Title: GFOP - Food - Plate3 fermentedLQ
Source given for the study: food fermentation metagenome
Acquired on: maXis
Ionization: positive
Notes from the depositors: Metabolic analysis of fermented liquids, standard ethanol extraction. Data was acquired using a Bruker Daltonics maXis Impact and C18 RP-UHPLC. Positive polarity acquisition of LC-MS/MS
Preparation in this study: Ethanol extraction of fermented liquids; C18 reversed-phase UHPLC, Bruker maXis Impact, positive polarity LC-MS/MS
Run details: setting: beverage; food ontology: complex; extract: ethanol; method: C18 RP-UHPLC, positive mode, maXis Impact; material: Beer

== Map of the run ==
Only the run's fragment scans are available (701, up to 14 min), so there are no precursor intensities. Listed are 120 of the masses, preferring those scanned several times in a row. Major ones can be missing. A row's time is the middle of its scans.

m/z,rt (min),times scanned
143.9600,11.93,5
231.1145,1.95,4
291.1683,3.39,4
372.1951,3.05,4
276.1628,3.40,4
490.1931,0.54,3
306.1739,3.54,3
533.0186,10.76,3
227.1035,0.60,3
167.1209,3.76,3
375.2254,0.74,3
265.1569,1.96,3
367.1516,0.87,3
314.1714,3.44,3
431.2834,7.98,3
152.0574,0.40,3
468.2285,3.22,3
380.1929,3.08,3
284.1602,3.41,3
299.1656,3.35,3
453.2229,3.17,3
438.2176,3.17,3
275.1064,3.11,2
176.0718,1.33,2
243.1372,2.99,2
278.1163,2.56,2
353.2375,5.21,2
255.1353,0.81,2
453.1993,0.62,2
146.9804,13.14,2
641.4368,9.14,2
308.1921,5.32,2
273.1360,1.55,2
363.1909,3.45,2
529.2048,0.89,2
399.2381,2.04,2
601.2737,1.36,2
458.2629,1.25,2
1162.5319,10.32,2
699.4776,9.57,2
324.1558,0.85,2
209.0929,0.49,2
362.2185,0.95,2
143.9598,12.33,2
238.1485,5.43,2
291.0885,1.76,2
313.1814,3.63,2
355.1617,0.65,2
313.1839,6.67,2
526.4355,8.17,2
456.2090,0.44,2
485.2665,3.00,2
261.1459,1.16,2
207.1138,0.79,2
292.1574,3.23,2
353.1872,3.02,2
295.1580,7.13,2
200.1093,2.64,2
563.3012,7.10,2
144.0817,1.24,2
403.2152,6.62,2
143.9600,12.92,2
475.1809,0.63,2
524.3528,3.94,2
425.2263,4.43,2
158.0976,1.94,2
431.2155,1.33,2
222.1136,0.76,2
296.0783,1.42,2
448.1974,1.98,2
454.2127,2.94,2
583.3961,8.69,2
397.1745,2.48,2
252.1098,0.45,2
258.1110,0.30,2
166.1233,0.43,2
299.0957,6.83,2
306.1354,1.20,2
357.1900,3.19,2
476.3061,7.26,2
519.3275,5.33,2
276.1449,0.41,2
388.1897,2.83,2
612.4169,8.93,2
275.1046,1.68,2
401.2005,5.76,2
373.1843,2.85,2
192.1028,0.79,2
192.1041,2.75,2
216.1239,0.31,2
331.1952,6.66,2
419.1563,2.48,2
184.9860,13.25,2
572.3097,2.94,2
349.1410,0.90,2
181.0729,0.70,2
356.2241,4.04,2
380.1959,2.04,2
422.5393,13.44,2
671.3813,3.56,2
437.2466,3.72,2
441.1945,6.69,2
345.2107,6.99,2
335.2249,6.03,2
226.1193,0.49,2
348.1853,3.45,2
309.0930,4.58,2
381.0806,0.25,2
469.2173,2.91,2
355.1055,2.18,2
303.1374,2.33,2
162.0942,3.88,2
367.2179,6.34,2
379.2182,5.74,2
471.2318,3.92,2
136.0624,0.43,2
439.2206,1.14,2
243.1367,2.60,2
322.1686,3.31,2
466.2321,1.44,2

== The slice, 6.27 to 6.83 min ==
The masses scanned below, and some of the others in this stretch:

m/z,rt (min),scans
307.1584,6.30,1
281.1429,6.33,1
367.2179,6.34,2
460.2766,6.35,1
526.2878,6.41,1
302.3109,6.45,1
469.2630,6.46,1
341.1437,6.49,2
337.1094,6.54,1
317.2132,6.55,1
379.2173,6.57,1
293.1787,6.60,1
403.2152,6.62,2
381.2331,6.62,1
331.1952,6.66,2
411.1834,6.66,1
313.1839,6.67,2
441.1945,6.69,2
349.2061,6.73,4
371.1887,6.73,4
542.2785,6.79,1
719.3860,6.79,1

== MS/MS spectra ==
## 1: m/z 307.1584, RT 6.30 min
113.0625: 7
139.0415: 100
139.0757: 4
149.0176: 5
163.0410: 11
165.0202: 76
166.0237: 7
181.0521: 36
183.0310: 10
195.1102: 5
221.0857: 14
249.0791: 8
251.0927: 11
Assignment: Likely formula C17H22O5 ([M+H]+, ion C17H23O5+).
Peak assignments: m/z 139.0415 C7H7O3+ (loss of C10H16O2); m/z 163.0410 C9H7O3+ (loss of C8H16O2); m/z 165.0202 C8H5O4+ (loss of C9H18O); m/z 181.0521 C9H9O4+ (loss of C8H14O); m/z 183.0310 C8H7O5+ (loss of C9H16); m/z 249.0791 C13H13O5+ (loss of C4H10); m/z 251.0927 C13H15O5+ (loss of C4H8)

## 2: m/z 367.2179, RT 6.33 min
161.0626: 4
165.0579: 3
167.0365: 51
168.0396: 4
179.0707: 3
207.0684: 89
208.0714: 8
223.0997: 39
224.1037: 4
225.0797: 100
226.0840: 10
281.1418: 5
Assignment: Likely formula C20H30O6 ([M+H]+, ion C20H31O6+).
Peak assignments: m/z 167.0365 C8H7O4+; m/z 207.0684 C11H11O4+ (loss of C9H20O2); m/z 223.0997 C12H15O4+ (loss of C8H16O2); m/z 281.1418 C15H21O5+ (loss of C5H10O)

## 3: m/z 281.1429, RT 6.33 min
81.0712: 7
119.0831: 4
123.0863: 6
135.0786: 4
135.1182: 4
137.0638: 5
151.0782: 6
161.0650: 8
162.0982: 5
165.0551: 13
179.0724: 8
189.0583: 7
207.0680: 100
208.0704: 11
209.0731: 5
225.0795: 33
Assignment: Likely formula C15H20O5 ([M+H]+, ion C15H21O5+).
Peak assignments: m/z 81.0712 C6H9+; m/z 135.1182 C10H15+ (loss of C5H6O5); m/z 165.0551 C9H9O3+ (loss of C6H12O2); m/z 179.0724 C10H11O3+ (loss of C5H10O2); m/z 207.0680 C11H11O4+ (loss of C4H10O); m/z 225.0795 C11H13O5+ (loss of C4H8)

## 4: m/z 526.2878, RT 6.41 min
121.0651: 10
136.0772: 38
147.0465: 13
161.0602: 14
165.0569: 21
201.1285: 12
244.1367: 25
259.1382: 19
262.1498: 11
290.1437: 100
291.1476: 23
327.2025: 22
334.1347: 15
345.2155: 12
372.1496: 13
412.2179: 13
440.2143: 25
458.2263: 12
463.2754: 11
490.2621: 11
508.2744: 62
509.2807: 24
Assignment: Formula candidates: C27H44NO7S+, score 0.61. Under C27H44NO7S+: fragment formulas: 508.2744 C27H42NO6S+, 490.2621 C27H40NO5S+, 458.2263 C22H36NO7S+, 440.2143 C22H34NO6S+, 372.1496 C17H26NO6S+, 334.1347 C14H24NO6S+, 327.2025 C18H31O3S+, 290.1437 C13H24NO4S+, 262.1498 C12H24NO3S+, 259.1382 C13H23O3S+, 201.1285 C14H17O+, 165.0569 C9H9O3+, 161.0602 C10H9O2+, 147.0465 C9H7O2+, 136.0772 C8H10NO+, 121.0651 C8H9O+. Precursor loses H2O to 508.2744, C5H8 to 458.2263.

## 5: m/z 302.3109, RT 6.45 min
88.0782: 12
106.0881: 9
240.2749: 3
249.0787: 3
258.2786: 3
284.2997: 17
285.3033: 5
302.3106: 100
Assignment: Precursor loses H2O to 284.2997.

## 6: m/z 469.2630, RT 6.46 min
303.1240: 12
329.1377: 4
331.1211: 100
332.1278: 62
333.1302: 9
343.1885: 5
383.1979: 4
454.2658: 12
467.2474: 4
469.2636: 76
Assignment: Likely formula C26H38O6 ([M+Na]+, ion C26H38NaO6+).

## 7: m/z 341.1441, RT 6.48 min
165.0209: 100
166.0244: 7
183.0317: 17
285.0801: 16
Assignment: Likely 6-Prenylnaringenin, CC(C)=CCc1c(O)cc2c(c1O)C(=O)CC(c1ccc(O)cc1)O2 or a close isomer (C20H20O5, [M+H]+). Class: Flavonoids.
Peak assignments: m/z 165.0209 C8H5O4+ (loss of C12H16O); m/z 183.0317 C8H7O5+ (loss of C12H14); m/z 285.0801 C16H13O5+ (loss of C4H8)

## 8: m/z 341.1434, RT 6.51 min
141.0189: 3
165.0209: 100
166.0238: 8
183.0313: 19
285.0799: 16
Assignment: Likely 6-Prenylnaringenin, CC(C)=CCc1c(O)cc2c(c1O)C(=O)CC(c1ccc(O)cc1)O2 or a close isomer (C20H20O5, [M+H]+). Class: Flavonoids.
Peak assignments: m/z 165.0209 C8H5O4+ (loss of C12H16O); m/z 183.0313 C8H7O5+ (loss of C12H14); m/z 285.0799 C16H13O5+ (loss of C4H8)

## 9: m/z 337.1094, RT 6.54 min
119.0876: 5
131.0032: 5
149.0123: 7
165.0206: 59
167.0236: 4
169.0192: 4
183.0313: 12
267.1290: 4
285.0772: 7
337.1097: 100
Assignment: Ion formula probably C18H18NaO5+. A better scan would help confirm this.
Peak assignments: m/z 119.0876 C9H11+; m/z 165.0206 C8H5O4+ (loss of C10H13NaO); m/z 183.0313 C8H7O5+ (loss of C10H11Na); m/z 337.1097 precursor
Chance of each structure for C18H18O5 [M+Na]+: Diethylene glycol dibenzoate, O=C(OCCOCCOC(=O)c1ccccc1)c1ccccc1, p=0.33; something else, p=0.67

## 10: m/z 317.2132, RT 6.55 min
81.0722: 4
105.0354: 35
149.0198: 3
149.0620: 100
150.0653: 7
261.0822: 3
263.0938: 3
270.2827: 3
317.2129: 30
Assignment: Formula candidates: C20H29O3+, score 0.68. Under C20H29O3+: peaks explained: 149.0620 C9H9O2+, 105.0354 C7H5O+.

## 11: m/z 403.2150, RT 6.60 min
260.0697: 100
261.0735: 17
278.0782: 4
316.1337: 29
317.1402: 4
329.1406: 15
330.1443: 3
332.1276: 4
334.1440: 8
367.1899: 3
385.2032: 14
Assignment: Likely formula C21H32O6 ([M+Na]+, ion C21H32NaO6+).
Peak assignments: m/z 329.1406 C17H22NaO5+ (loss of C4H10O); m/z 385.2032 C21H30NaO5+ (loss of H2O)

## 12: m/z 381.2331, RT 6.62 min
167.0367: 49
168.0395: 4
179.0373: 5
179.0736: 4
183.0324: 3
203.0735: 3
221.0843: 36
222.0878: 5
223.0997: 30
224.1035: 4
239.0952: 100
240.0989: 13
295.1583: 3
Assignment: Comes out with scan 11, and the two masses fit one molecule, C21H32O6, as [M+Na]+ there and [M+H]+ here. That would make the ion C21H33O6+.
Peak assignments: m/z 221.0843 C12H13O4+ (loss of C9H20O2); m/z 223.0997 C12H15O4+ (loss of C9H18O2); m/z 239.0952 C12H15O5+ (loss of C9H18O)

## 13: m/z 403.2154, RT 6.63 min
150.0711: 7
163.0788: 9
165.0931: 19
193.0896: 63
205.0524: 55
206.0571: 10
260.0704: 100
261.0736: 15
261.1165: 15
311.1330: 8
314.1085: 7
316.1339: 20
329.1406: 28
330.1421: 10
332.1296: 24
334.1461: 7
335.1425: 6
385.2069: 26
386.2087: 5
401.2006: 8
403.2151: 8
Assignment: Ion formula probably C21H32NaO6+. This ion alone may not settle the call. Some main peaks are unassigned, so the spectrum may be mixed.

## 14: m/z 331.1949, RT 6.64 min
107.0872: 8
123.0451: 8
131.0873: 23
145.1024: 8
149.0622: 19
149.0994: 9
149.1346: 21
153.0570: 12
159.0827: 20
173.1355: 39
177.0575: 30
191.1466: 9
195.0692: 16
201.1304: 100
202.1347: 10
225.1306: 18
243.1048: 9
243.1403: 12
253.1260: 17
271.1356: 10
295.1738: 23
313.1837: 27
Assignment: Likely formula C20H26O4 ([M+H]+, ion C20H27O4+).
Peak assignments: m/z 107.0872 C8H11+; m/z 123.0451 C7H7O2+; m/z 131.0873 C10H11+; m/z 145.1024 C11H13+ (loss of C9H14O4); m/z 149.0622 C9H9O2+ (loss of C11H18O2); m/z 149.1346 C11H17+ (loss of C9H10O4); m/z 153.0570 C8H9O3+ (loss of C12H18O); m/z 159.0827 C11H11O+ (loss of C9H16O3); m/z 177.0575 C10H9O3+ (loss of C10H18O); m/z 201.1304 C14H17O+ (loss of C6H10O3); m/z 225.1306 C16H17O+ (loss of C4H10O3); m/z 243.1048 C15H15O3+ (loss of C5H12O); m/z 243.1403 C16H19O2+ (loss of C4H8O2); m/z 253.1260 C17H17O2+; m/z 271.1356 C17H19O3+ (loss of C3H8O); m/z 295.1738 C20H23O2+ (loss of 2 H2O); m/z 313.1837 C20H25O3+ (loss of H2O)

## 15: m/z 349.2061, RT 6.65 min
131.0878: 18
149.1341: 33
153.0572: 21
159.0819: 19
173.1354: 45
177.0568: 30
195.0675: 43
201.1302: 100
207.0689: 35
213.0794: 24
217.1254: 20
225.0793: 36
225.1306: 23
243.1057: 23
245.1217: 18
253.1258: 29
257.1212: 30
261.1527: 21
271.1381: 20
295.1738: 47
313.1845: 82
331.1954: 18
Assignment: Tentatively Isocohumulone, CC(C)=CCC(=O)C1(O)C(O)=C(C(=O)C(C)C)C(=O)C1CC=C(C)C (C20H28O5, [M+H]+).
Peak assignments: m/z 131.0878 C10H11+; m/z 149.1341 C11H17+; m/z 153.0572 C8H9O3+ (loss of C12H20O2); m/z 159.0819 C11H11O+ (loss of C9H18O4); m/z 177.0568 C10H9O3+ (loss of C10H20O2); m/z 195.0675 C10H11O4+ (loss of C10H18O); m/z 201.1302 C14H17O+ (loss of C6H12O4); m/z 217.1254 C14H17O2+ (loss of C6H12O3); m/z 225.0793 C11H13O5+ (loss of C9H16); m/z 253.1258 C17H17O2+; m/z 261.1527 C16H21O3+ (loss of C4H8O2); m/z 295.1738 C20H23O2+ (loss of 3 H2O); m/z 313.1845 C20H25O3+ (loss of 2 H2O); m/z 331.1954 C20H27O4+ (loss of H2O)
Chance of each structure for C20H28O5 [M+H]+: Isocohumulone, CC(C)=CCC(=O)C1(O)C(O)=C(C(=O)C(C)C)C(=O)C1CC=C(C)C, p=0.56; CC(C)=CCC12CC(C(C)(C)O)C(C(=O)C(C(=O)C(C)C)=C1O)C2=O, p=0.08; something else, p=0.36

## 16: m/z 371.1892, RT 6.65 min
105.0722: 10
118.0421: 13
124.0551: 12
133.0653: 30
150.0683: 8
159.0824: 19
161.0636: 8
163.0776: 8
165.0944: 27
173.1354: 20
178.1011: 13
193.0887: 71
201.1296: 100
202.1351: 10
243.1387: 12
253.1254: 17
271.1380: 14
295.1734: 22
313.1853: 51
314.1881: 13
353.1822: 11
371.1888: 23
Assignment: Appears at about the same time as scan 15, and together they fit one molecule, C20H28O5, as [M+H]+ there and [M+Na]+ here. From this scan alone: Formula candidates: C19H31O5S+, score 0.16.

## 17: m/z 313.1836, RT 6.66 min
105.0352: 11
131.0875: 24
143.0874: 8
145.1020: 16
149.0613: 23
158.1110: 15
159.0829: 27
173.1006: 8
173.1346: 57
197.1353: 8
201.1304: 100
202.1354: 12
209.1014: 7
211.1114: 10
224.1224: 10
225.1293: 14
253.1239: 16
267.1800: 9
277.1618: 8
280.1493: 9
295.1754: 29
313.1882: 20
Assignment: Elutes with scan 15, and the two masses fit one molecule, C20H28O5, as [M+H]+ there and [M+H-2H2O]+ here. The ion is then C20H25O3+.
Peak assignments: m/z 105.0352 C7H5O+; m/z 131.0875 C10H11+ (loss of C10H14O3); m/z 143.0874 C11H11+ (loss of C9H14O3); m/z 145.1020 C11H13+ (loss of C9H12O3); m/z 149.0613 C9H9O2+ (loss of C11H16O); m/z 159.0829 C11H11O+ (loss of C9H14O2); m/z 173.1346 C13H17+ (loss of C7H8O3); m/z 197.1353 C15H17+ (loss of C5H8O3); m/z 201.1304 C14H17O+ (loss of C6H8O2); m/z 211.1114 C15H15O+ (loss of C5H10O2); m/z 225.1293 C16H17O+ (loss of C4H8O2); m/z 253.1239 C17H17O2+ (loss of C3H8O); m/z 277.1618 C20H21O+ (loss of 2 H2O)

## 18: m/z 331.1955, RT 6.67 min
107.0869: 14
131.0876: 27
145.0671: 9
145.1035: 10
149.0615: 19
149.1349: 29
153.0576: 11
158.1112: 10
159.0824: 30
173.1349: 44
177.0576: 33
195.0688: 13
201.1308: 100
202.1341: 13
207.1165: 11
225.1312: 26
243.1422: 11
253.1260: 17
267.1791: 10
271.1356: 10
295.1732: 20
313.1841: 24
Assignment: Elutes with scan 15, and together they fit one molecule, C20H28O5, as [M+H]+ there and [M+H-H2O]+ here. So this ion is probably C20H27O4+.
Peak assignments: m/z 107.0869 C8H11+; m/z 131.0876 C10H11+; m/z 145.0671 C10H9O+ (loss of C10H18O3); m/z 145.1035 C11H13+ (loss of C9H14O4); m/z 149.0615 C9H9O2+ (loss of C11H18O2); m/z 149.1349 C11H17+ (loss of C9H10O4); m/z 159.0824 C11H11O+ (loss of C9H16O3); m/z 173.1349 C13H17+ (loss of C7H10O4); m/z 253.1260 C17H17O2+; m/z 271.1356 C17H19O3+ (loss of C3H8O); m/z 295.1732 C20H23O2+ (loss of 2 H2O); m/z 313.1841 C20H25O3+ (loss of H2O)

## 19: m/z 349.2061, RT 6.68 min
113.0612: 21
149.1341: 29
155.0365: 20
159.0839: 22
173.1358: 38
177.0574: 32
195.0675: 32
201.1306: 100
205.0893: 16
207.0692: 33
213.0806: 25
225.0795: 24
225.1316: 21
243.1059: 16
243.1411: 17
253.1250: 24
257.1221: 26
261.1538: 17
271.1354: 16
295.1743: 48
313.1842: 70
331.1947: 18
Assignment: Tentatively Isocohumulone, CC(C)=CCC(=O)C1(O)C(O)=C(C(=O)C(C)C)C(=O)C1CC=C(C)C (C20H28O5, [M+H]+).
Peak assignments: m/z 113.0612 C6H9O2+; m/z 149.1341 C11H17+; m/z 155.0365 C7H7O4+ (loss of C13H22O); m/z 177.0574 C10H9O3+ (loss of C10H20O2); m/z 195.0675 C10H11O4+ (loss of C10H18O); m/z 201.1306 C14H17O+ (loss of C6H12O4); m/z 205.0893 C12H13O3+ (loss of C8H16O2); m/z 225.0795 C11H13O5+ (loss of C9H16); m/z 243.1411 C16H19O2+ (loss of C4H10O3); m/z 253.1250 C17H17O2+; m/z 271.1354 C17H19O3+; m/z 313.1842 C20H25O3+ (loss of 2 H2O); m/z 331.1947 C20H27O4+ (loss of H2O)
Chance of each structure for C20H28O5 [M+H]+: Isocohumulone, CC(C)=CCC(=O)C1(O)C(O)=C(C(=O)C(C)C)C(=O)C1CC=C(C)C, p=0.56; CC(C)=CCC12CC(C(C)(C)O)C(C(=O)C(C(=O)C(C)C)=C1O)C2=O, p=0.08; something else, p=0.36

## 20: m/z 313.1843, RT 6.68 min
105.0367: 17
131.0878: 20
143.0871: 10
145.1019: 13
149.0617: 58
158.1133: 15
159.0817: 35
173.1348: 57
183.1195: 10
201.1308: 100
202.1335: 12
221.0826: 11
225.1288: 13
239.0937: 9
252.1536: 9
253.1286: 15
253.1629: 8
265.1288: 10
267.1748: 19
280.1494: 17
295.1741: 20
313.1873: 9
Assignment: Elutes with scan 15, and together they fit one molecule, C20H28O5, as [M+H]+ there and [M+H-2H2O]+ here. The ion is then C20H25O3+.
Peak assignments: m/z 131.0878 C10H11+ (loss of C10H14O3); m/z 143.0871 C11H11+ (loss of C9H14O3); m/z 145.1019 C11H13+ (loss of C9H12O3); m/z 149.0617 C9H9O2+ (loss of C11H16O); m/z 159.0817 C11H11O+ (loss of C9H14O2); m/z 173.1348 C13H17+ (loss of C7H8O3); m/z 183.1195 C14H15+ (loss of C6H10O3); m/z 225.1288 C16H17O+ (loss of C4H8O2); m/z 253.1629 C18H21O+ (loss of C2H4O2); m/z 267.1748 C19H23O+ (loss of CH2O2); m/z 295.1741 C20H23O2+ (loss of H2O)

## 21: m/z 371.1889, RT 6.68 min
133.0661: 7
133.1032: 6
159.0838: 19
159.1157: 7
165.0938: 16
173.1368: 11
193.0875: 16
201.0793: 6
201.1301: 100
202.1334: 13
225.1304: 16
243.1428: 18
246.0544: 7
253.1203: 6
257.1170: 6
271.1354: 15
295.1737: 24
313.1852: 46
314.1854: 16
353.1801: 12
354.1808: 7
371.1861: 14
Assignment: Appears at about the same time as scan 15, and the two masses fit one molecule, C20H28O5, as [M+H]+ there and [M+Na]+ here. The ion is then C20H28NaO5+.
Peak assignments: m/z 133.0661 C9H9O+; m/z 133.1032 C10H13+; m/z 193.0875 C11H13O3+ (loss of C9H15NaO2); m/z 201.1301 C14H17O+ (loss of C6H11NaO4); m/z 225.1304 C16H17O+; m/z 253.1203 C15H18NaO2+ (loss of C5H10O3); m/z 271.1354 C17H19O3+; m/z 295.1737 C20H23O2+; m/z 371.1861 precursor

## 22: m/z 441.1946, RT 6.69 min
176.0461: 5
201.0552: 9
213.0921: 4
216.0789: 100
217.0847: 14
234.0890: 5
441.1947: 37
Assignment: Tentatively C=CCc1cc(OC)c(OC(C)C(O)c2cc(OC)c(OC)c(OC)c2)c(OC)c1 (C23H30O7, [M+Na]+).
Chance of each structure for C23H30O7 [M+Na]+: C=CCc1cc(OC)c(OC(C)C(O)c2cc(OC)c(OC)c(OC)c2)c(OC)c1, p=0.64; something else, p=0.36

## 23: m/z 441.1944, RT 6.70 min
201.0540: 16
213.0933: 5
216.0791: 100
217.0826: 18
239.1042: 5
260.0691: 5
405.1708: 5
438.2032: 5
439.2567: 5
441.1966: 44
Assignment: Tentatively C=CCc1cc(OC)c(OC(C)C(O)c2cc(OC)c(OC)c(OC)c2)c(OC)c1 (C23H30O7, [M+Na]+). A better scan would help confirm this.
Peak assignments: m/z 201.0540 C10H10NaO3+; m/z 213.0933 C14H13O2+; m/z 239.1042 C14H16NaO2+; m/z 441.1966 precursor
Chance of each structure for C23H30O7 [M+Na]+: C=CCc1cc(OC)c(OC(C)C(O)c2cc(OC)c(OC)c(OC)c2)c(OC)c1, p=0.59; something else, p=0.41

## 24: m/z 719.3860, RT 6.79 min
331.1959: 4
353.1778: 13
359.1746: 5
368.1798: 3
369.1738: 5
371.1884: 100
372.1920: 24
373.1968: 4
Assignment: Appears at about the same time as scan 15, and the two masses fit one molecule, C20H28O5, as [M+H]+ there and [2M+Na]+ here. So this ion is probably C40H56NaO10+.
Peak assignments: m/z 359.1746 C17H27O8+; m/z 369.1738 C22H25O5+

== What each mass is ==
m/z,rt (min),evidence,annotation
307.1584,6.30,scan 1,probably C17H22O5 [M+H]+
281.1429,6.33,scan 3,probably C15H20O5 [M+H]+
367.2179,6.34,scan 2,probably C20H30O6 [M+H]+
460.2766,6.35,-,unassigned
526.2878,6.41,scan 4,unassigned
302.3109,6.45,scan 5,unassigned
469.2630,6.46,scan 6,probably C26H38O6 [M+Na]+
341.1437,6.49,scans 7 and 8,"likely 6-Prenylnaringenin or an isomer, C20H20O5 [M+H]+"
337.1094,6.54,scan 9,tentatively C18H18NaO5+
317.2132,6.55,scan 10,unassigned
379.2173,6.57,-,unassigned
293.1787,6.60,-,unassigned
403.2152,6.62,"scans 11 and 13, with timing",probably [M+Na]+ of the molecule that gives 381.2331 (C21H32O6)
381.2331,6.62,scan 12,probably C21H32O6 [M+H]+
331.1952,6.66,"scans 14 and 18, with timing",probably [M+H-H2O]+ of the molecule that gives 349.2061 (tentatively Isocohumulone)
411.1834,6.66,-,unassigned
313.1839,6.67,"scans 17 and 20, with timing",probably [M+H-2H2O]+ of the molecule that gives 349.2061 (tentatively Isocohumulone)
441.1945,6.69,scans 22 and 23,"tentatively C=CCc1cc(OC)c(OC(C)C(O)c2cc(OC)c(OC)c(OC)c2)c(OC)c1, C23H30O7 [M+Na]+"
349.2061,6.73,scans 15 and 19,"tentatively Isocohumulone, C20H28O5 [M+H]+"
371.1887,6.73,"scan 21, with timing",probably [M+Na]+ of the molecule that gives 349.2061 (tentatively Isocohumulone)
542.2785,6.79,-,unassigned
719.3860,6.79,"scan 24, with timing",probably [2M+Na]+ of the molecule that gives 349.2061 (tentatively Isocohumulone)

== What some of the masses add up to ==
- At 6.62 min, 2 masses probably come from one molecule, C21H32O6: 381.2331 [M+H]+ and 403.2152 [M+Na]+.
- At 6.73 min, 5 masses probably come from one molecule, tentatively Isocohumulone (C20H28O5): 349.2061 [M+H]+, 371.1887 [M+Na]+, 331.1952 [M+H-H2O]+, 313.1839 [M+H-2H2O]+ and 719.3860 [2M+Na]+.